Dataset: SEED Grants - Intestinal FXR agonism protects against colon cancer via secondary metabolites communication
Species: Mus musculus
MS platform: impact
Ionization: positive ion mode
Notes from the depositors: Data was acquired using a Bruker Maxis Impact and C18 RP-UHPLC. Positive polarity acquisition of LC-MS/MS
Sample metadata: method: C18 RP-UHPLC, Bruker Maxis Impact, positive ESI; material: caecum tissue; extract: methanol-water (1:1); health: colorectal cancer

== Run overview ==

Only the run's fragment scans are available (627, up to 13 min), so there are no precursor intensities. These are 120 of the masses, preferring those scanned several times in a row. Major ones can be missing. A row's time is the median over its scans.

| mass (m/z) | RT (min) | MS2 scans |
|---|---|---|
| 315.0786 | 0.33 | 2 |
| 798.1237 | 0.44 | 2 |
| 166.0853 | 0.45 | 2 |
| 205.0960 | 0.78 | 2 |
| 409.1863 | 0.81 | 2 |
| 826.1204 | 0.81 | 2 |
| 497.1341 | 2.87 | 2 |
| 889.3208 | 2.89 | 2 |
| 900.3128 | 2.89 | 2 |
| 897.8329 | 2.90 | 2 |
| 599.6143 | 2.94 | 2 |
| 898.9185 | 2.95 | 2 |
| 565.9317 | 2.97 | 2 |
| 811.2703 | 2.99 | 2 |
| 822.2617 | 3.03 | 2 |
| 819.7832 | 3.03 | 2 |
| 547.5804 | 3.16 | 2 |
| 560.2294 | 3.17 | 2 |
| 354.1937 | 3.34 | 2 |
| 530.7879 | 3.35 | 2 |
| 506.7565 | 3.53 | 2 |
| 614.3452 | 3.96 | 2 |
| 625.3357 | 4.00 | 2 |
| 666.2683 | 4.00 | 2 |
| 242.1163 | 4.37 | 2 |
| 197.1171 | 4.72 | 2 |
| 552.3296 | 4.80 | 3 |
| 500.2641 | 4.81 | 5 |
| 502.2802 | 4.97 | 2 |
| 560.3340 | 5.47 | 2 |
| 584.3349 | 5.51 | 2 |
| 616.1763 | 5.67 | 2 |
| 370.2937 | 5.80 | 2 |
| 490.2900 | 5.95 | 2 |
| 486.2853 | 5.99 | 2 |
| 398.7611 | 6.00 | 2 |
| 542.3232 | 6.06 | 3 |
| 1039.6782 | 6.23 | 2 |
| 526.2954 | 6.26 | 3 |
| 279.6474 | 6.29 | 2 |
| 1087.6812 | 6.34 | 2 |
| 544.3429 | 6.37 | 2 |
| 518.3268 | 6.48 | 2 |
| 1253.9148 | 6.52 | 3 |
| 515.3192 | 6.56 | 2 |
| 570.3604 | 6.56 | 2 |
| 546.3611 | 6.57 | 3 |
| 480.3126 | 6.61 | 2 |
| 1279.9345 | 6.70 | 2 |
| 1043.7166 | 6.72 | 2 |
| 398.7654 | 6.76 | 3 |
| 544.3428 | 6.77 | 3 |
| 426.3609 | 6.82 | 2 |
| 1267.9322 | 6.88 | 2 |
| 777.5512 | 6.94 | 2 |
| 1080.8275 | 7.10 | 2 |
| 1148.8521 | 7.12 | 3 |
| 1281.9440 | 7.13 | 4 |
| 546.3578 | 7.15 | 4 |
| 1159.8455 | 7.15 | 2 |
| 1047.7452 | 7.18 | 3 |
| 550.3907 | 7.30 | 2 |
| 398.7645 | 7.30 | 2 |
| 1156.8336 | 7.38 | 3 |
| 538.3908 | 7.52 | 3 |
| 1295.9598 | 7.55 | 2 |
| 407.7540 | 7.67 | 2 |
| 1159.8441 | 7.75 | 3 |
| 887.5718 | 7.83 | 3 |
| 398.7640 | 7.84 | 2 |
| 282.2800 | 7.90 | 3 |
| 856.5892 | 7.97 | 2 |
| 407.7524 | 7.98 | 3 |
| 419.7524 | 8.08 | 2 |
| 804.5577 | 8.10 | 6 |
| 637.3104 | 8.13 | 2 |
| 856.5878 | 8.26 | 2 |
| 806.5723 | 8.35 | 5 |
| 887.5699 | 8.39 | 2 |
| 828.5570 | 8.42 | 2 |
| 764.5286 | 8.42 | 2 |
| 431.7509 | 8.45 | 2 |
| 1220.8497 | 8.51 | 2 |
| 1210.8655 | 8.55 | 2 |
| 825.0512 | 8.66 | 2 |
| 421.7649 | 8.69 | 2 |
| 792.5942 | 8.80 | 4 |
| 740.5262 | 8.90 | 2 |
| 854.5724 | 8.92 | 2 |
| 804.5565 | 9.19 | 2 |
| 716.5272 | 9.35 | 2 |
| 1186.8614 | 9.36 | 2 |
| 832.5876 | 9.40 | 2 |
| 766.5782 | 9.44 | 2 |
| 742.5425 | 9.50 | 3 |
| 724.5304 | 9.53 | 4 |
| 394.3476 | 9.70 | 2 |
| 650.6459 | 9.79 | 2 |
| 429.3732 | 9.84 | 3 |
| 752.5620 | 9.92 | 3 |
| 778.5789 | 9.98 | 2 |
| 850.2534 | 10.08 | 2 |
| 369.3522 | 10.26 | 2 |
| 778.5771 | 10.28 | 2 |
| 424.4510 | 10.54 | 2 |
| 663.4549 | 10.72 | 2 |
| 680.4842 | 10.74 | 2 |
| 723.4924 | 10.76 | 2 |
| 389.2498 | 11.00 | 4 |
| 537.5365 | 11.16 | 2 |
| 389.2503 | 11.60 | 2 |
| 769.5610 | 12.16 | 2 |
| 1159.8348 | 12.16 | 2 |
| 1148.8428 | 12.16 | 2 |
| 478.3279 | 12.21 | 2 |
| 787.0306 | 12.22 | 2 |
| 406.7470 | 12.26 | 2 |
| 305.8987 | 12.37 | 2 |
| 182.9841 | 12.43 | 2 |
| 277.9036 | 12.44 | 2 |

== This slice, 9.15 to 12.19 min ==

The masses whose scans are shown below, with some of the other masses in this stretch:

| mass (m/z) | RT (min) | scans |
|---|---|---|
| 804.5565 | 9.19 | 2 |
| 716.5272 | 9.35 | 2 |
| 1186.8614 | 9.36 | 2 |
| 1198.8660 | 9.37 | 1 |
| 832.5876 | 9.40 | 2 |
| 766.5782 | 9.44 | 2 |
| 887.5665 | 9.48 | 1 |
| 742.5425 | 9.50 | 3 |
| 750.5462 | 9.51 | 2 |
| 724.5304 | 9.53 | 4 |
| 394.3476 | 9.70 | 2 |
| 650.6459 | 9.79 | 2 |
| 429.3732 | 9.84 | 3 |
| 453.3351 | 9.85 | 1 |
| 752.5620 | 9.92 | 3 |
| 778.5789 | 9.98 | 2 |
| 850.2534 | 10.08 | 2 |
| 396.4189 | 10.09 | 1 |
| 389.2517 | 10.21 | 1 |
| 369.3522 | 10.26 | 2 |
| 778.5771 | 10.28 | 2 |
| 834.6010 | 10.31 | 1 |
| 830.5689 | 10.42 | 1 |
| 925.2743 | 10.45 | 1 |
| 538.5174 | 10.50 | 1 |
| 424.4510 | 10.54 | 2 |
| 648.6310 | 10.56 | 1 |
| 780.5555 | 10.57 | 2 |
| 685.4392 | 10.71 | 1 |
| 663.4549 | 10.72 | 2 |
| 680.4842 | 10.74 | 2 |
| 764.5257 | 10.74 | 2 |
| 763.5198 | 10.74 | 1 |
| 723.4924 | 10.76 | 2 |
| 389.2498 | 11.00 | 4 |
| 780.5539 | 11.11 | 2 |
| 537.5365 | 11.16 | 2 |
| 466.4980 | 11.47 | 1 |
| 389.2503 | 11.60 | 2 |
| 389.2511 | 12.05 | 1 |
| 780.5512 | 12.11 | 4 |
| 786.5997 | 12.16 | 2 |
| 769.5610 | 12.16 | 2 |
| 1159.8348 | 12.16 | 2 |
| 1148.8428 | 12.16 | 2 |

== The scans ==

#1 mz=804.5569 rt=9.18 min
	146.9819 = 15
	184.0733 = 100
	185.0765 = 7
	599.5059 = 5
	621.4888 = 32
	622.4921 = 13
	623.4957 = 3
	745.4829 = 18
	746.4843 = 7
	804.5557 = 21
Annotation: A weak lead: PC 38:7, C46H78NO8P, [M+H]+. This scan alone may not settle the call.
Peak assignments: 599.5059 = C39H67O4+ | 745.4829 = C43H70O8P+ | 804.5557 = precursor

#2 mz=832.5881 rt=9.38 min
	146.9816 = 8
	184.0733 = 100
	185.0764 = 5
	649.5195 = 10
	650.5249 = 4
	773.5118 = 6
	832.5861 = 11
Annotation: Best ion formula, uncertain: C46H84NNaO8P+. Likely class: Glycerophospholipids.
Peak assignments: 146.9816 = C2H5NaO4P+ | 773.5118 = C43H75NaO8P+ | 832.5861 = precursor

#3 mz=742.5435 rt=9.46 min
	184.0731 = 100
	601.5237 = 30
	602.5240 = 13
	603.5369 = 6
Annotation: Best ion formula, uncertain: C41H77NO8P+. This scan alone may not settle the call.
Peak assignments: 601.5237 = C39H69O4+ | 603.5369 = C39H71O4+

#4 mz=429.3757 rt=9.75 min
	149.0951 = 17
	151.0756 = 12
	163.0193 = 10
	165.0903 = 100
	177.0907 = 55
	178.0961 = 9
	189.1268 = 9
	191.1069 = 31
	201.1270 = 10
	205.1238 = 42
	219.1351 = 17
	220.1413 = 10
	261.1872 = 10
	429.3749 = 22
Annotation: Best ion formula, uncertain: C29H49O2+.
Peak assignments: 149.0951 = C10H13O+ | 151.0756 = C9H11O2+ | 165.0903 = C10H13O2+ | 177.0907 = C11H13O2+ | 189.1268 = C13H17O+ | 191.1069 = C12H15O2+ | 201.1270 = C14H17O+ | 205.1238 = C13H17O2+ | 219.1351 = C14H19O2+ | 261.1872 = C17H25O2+ | 429.3749 = precursor

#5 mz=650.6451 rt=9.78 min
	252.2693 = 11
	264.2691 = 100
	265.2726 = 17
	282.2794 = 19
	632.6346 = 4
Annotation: A weak lead: Cer 42:1;O2, C42H83NO3, [M+H]+.
Peak assignments: 252.2693 = C17H34N+ | 264.2691 = C18H34N+ | 282.2794 = C18H36NO+

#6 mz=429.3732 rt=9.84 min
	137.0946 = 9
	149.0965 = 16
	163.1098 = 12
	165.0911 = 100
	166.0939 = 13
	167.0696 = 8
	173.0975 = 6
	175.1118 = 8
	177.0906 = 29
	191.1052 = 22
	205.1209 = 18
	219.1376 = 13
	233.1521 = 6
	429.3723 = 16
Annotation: Best ion formula, uncertain: C29H49O2+.
Peak assignments: 137.0946 = C9H13O+ | 149.0965 = C10H13O+ | 163.1098 = C11H15O+ | 165.0911 = C10H13O2+ | 173.0975 = C12H13O+ | 175.1118 = C12H15O+ | 177.0906 = C11H13O2+ | 191.1052 = C12H15O2+ | 205.1209 = C13H17O2+ | 219.1376 = C14H19O2+ | 233.1521 = C15H21O2+ | 429.3723 = precursor

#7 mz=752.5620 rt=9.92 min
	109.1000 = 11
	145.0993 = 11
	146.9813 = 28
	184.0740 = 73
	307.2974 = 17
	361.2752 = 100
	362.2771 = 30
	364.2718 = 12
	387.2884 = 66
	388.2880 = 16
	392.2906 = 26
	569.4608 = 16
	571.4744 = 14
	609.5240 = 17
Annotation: Best ion formula, uncertain: C43H79NO7P+. Likely class: Glycerophospholipids.
Peak assignments: 109.1000 = C8H13+ | 145.0993 = C11H13+ | 307.2974 = C21H39O+ | 361.2752 = C23H37O3+ | 387.2884 = C25H39O3+ | 569.4608 = C37H61O4+ | 571.4744 = C37H63O4+

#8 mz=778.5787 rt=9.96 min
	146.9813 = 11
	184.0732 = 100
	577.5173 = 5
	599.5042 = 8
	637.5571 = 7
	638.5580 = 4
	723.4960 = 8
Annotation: Best ion formula, uncertain: C45H81NO7P+.
Peak assignments: 577.5173 = C37H69O4+ | 599.5042 = C39H67O4+ | 637.5571 = C43H73O3+

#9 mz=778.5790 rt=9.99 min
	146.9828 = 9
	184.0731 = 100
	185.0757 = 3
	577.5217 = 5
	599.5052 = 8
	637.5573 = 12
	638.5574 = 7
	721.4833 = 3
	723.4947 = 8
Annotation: Best ion formula, uncertain: C45H81NO7P+.
Peak assignments: 146.9828 = C4H4O4P+ | 577.5217 = C37H69O4+ | 599.5052 = C39H67O4+ | 637.5573 = C43H73O3+ | 638.5574 = C39H77NO3P+

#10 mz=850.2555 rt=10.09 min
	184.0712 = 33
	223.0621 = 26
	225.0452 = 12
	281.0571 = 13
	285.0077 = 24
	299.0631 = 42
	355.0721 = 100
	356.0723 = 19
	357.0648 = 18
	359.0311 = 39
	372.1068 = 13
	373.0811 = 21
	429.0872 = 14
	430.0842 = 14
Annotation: Likely siloxane background ion.

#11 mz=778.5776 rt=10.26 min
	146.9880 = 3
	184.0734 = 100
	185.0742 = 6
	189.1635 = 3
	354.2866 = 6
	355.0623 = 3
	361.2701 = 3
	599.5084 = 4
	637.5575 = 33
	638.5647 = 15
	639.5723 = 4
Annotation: Best ion formula, uncertain: C45H81NO7P+.
Peak assignments: 637.5575 = C43H73O3+

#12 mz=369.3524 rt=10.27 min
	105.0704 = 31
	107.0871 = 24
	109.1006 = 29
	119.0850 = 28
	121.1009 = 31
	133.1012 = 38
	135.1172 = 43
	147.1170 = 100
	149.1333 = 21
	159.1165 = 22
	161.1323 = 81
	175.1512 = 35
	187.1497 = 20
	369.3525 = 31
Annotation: Ion C27H45+, likely [M+H-2H2O]+ of C27H48O2; structure open. Likely class: Steroids and steroid derivatives.
Chance of each structure for C27H48O2 [M+H-2H2O]+: 0.13 5-beta-cholestan-3-beta,6-beta-diol, CC(C)CCCC(C)C1CCC2C3CC(O)C4CC(O)CCC4(C)C3CCC12C | 0.06 CC(C)CCCC(C)C1CCC2C3CCC4CC(O)CC(O)C4(C)C3CCC12C | 0.05 5beta-cholestane-3alpha,7alpha-diol, CC(C)CCCC(C)C1CCC2C3C(O)CC4CC(O)CCC4(C)C3CCC12C | 0.05 5alpha-Hydroxycholesterol, CC(C)CCCC(C)C1CCC2C3CCC4(O)CC(O)CCC4(C)C3CCC12C | 0.71 none of these
Peak assignments: 105.0704 = C8H9+ | 107.0871 = C8H11+ | 109.1006 = C8H13+ | 119.0850 = C9H11+ | 121.1009 = C9H13+ | 133.1012 = C10H13+ | 135.1172 = C10H15+ | 147.1170 = C11H15+ | 149.1333 = C11H17+ | 159.1165 = C12H15+ | 161.1323 = C12H17+ | 187.1497 = C14H19+ | 369.3525 = precursor

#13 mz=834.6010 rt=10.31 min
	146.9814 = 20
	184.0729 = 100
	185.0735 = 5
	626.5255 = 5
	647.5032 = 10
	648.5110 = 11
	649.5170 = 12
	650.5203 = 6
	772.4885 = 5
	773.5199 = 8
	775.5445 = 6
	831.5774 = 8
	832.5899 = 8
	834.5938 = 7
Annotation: Ion C48H85NO8P+, likely [M+H]+ of C48H84NO8P; structure open. Likely class: Glycerophospholipids.
Peak assignments: 626.5255 = C37H73NO4P+ | 647.5032 = C36H72O7P+

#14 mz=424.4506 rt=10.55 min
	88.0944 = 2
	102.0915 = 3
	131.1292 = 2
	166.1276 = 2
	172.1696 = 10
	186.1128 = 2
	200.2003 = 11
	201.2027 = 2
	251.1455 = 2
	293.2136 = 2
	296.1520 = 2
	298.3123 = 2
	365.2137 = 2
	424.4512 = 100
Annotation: Ion C28H58NO+, likely [M+H]+ of C28H57NO; structure open.
Peak assignments: 102.0915 = C5H12NO+ | 172.1696 = C10H22NO+ | 200.2003 = C12H26NO+ | 298.3123 = C19H40NO+ | 424.4512 = precursor

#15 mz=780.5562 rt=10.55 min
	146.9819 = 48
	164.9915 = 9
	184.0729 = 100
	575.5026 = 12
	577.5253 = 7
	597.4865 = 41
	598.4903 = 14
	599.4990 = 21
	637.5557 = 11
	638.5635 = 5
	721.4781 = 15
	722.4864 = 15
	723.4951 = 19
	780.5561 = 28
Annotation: Best ion formula, uncertain: C42H80NNaO8P+. Likely class: Glycerophospholipids.
Peak assignments: 146.9819 = C2H5NaO4P+ | 164.9915 = C2H7NaO5P+ | 721.4781 = C39H71NaO8P+ | 723.4951 = C39H73NaO8P+ | 780.5561 = precursor

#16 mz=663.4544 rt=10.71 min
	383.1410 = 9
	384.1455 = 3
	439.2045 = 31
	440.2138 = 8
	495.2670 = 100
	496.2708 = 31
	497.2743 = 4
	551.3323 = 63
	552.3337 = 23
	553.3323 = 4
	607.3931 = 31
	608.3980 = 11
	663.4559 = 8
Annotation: Likely Tris(2,4-di-tert-butylphenyl)phosphate, CC(C)(C)c1ccc(OP(=O)(Oc2ccc(C(C)(C)C)cc2C(C)(C)C)Oc2ccc(C(C)(C)C)cc2C(C)(C)C)c(C(C)(C)C)c1 (C42H63O4P, [M+H]+). Likely class: Organic phosphoric acids and derivatives.
Chance of each structure for C42H63O4P [M+H]+: 0.84 Tris(2,4-di-tert-butylphenyl)phosphate, CC(C)(C)c1ccc(OP(=O)(Oc2ccc(C(C)(C)C)cc2C(C)(C)C)Oc2ccc(C(C)(C)C)cc2C(C)(C)C)c(C(C)(C)C)c1 | 0.16 none of these
Peak assignments: 383.1410 = C22H24O4P+ | 439.2045 = C26H32O4P+ | 495.2670 = C30H40O4P+ | 551.3323 = C34H48O4P+ | 607.3931 = C38H56O4P+ | 663.4559 = precursor

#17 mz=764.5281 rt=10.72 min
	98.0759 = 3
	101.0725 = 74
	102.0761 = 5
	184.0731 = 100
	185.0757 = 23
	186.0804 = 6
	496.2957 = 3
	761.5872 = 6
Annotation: Best ion formula, uncertain: C43H75NO8P+.

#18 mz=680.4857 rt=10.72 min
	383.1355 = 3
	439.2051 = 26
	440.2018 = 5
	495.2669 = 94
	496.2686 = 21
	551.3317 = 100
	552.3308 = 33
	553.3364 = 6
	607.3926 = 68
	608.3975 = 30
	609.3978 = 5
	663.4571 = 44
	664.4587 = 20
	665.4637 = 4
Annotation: Appears at about the same time as scan 16, and together they fit one molecule, C42H63O4P, as [M+H]+ there and [M+NH4]+ here. Likely Tris(2,4-di-tert-butylphenyl)phosphate, CC(C)(C)c1ccc(OP(=O)(Oc2ccc(C(C)(C)C)cc2C(C)(C)C)Oc2ccc(C(C)(C)C)cc2C(C)(C)C)c(C(C)(C)C)c1 (C42H63O4P, [M+NH4]+). Likely class: Organic phosphoric acids and derivatives.
Chance of each structure for C42H63O4P [M+NH4]+: 0.85 Tris(2,4-di-tert-butylphenyl)phosphate, CC(C)(C)c1ccc(OP(=O)(Oc2ccc(C(C)(C)C)cc2C(C)(C)C)Oc2ccc(C(C)(C)C)cc2C(C)(C)C)c(C(C)(C)C)c1 | 0.15 none of these
Peak assignments: 439.2051 = C26H32O4P+ | 440.2018 = C25H31NO4P+ | 495.2669 = C30H40O4P+ | 551.3317 = C34H48O4P+ | 607.3926 = C38H56O4P+ | 663.4571 = C42H64O4P+

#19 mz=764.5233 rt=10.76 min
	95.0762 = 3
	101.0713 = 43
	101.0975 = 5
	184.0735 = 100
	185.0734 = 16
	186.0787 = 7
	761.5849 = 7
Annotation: Best ion formula, uncertain: C43H75NO8P+.
Peak assignments: 101.0975 = C6H13O+

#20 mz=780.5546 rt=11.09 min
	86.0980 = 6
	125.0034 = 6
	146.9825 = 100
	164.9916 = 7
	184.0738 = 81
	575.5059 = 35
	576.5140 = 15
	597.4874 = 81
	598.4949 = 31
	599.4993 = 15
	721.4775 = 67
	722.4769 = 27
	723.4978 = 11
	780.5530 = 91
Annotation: A weak lead: PC 36:5, C44H78NO8P, [M+H]+.
Peak assignments: 86.0980 = C5H12N+ | 146.9825 = C4H4O4P+ | 575.5059 = C37H67O4+ | 721.4775 = C41H70O8P+ | 722.4769 = C40H69NO8P+ | 723.4978 = C41H72O8P+ | 780.5530 = precursor

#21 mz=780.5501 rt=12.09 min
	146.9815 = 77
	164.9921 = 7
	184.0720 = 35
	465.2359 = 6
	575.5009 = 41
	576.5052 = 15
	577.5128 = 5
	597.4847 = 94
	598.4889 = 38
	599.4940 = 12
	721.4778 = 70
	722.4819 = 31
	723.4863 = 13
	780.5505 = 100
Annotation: Ion C42H80NNaO8P+, likely [M+Na]+ of C42H80NO8P; structure open. Likely class: Glycerophospholipids.
Peak assignments: 146.9815 = C2H5NaO4P+ | 164.9921 = C2H7NaO5P+ | 465.2359 = C23H39NaO6P+ | 721.4778 = C39H71NaO8P+ | 780.5505 = precursor

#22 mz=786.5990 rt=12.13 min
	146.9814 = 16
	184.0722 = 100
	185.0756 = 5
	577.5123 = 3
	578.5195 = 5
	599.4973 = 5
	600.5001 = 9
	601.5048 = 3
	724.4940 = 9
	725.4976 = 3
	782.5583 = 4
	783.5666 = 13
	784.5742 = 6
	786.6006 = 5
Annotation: Best ion formula, uncertain: C44H85NO8P+. Likely class: Glycerophospholipids. This scan alone may not settle the call.

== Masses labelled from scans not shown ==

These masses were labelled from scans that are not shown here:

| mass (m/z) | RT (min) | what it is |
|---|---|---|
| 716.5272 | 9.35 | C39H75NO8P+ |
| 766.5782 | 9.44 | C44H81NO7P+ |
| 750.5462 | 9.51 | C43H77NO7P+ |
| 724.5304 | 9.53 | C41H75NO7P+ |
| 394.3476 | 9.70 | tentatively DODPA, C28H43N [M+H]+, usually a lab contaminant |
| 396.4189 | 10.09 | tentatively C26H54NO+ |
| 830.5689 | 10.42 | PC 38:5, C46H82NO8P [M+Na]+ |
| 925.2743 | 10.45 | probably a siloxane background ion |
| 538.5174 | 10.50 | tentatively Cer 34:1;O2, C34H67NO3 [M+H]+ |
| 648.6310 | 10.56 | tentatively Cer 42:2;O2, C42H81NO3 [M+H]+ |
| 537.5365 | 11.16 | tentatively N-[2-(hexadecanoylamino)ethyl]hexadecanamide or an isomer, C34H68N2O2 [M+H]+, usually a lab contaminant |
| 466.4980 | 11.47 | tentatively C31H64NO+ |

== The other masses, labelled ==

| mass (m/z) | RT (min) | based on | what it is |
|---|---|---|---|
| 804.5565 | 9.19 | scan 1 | tentatively PC 38:7, C46H78NO8P [M+H]+ |
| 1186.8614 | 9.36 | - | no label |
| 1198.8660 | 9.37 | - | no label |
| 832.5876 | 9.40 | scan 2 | tentatively C46H84NNaO8P+ |
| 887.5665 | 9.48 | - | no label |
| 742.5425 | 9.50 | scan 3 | tentatively C41H77NO8P+ |
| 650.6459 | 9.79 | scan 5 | tentatively Cer 42:1;O2, C42H83NO3 [M+H]+ |
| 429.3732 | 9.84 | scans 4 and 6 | tentatively C29H49O2+ |
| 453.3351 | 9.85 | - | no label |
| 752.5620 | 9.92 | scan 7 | tentatively C43H79NO7P+ |
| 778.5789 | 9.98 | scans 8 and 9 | tentatively C45H81NO7P+ |
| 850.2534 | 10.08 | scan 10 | probably a siloxane background ion |
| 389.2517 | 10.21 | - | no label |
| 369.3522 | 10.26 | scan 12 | probably C27H48O2 [M+H-2H2O]+ |
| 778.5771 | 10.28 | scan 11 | tentatively C45H81NO7P+ |
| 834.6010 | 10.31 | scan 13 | probably C48H84NO8P [M+H]+ |
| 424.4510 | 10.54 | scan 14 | probably C28H57NO [M+H]+ |
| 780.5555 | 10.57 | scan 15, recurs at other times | tentatively C42H80NNaO8P+ (perhaps background, or a peak's tail) |
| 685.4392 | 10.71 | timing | probably [M+Na]+ of the molecule that gives 663.4549 (likely Tris(2,4-di-tert-butylphenyl)phosphate), usually a lab contaminant |
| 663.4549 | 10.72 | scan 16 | likely Tris(2,4-di-tert-butylphenyl)phosphate, C42H63O4P [M+H]+, usually a lab contaminant |
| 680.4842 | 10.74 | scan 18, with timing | probably [M+NH4]+ of the molecule that gives 663.4549 (likely Tris(2,4-di-tert-butylphenyl)phosphate), usually a lab contaminant |
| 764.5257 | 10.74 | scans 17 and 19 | tentatively C43H75NO8P+ |
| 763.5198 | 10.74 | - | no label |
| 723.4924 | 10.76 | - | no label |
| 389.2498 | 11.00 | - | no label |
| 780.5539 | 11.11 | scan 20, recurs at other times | tentatively PC 36:5, C44H78NO8P [M+H]+ (perhaps background, or a peak's tail) |
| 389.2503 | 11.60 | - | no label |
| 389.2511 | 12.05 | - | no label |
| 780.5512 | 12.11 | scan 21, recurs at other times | probably C42H80NO8P [M+Na]+ (perhaps background, or a peak's tail) |
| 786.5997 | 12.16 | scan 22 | tentatively C44H85NO8P+ |
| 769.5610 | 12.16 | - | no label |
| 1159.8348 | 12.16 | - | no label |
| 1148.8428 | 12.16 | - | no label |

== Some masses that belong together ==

- At 10.72 min, 3 masses probably come from one molecule, likely Tris(2,4-di-tert-butylphenyl)phosphate (C42H63O4P), usually a lab contaminant: 663.4549 [M+H]+, 685.4392 [M+Na]+ and 680.4842 [M+NH4]+.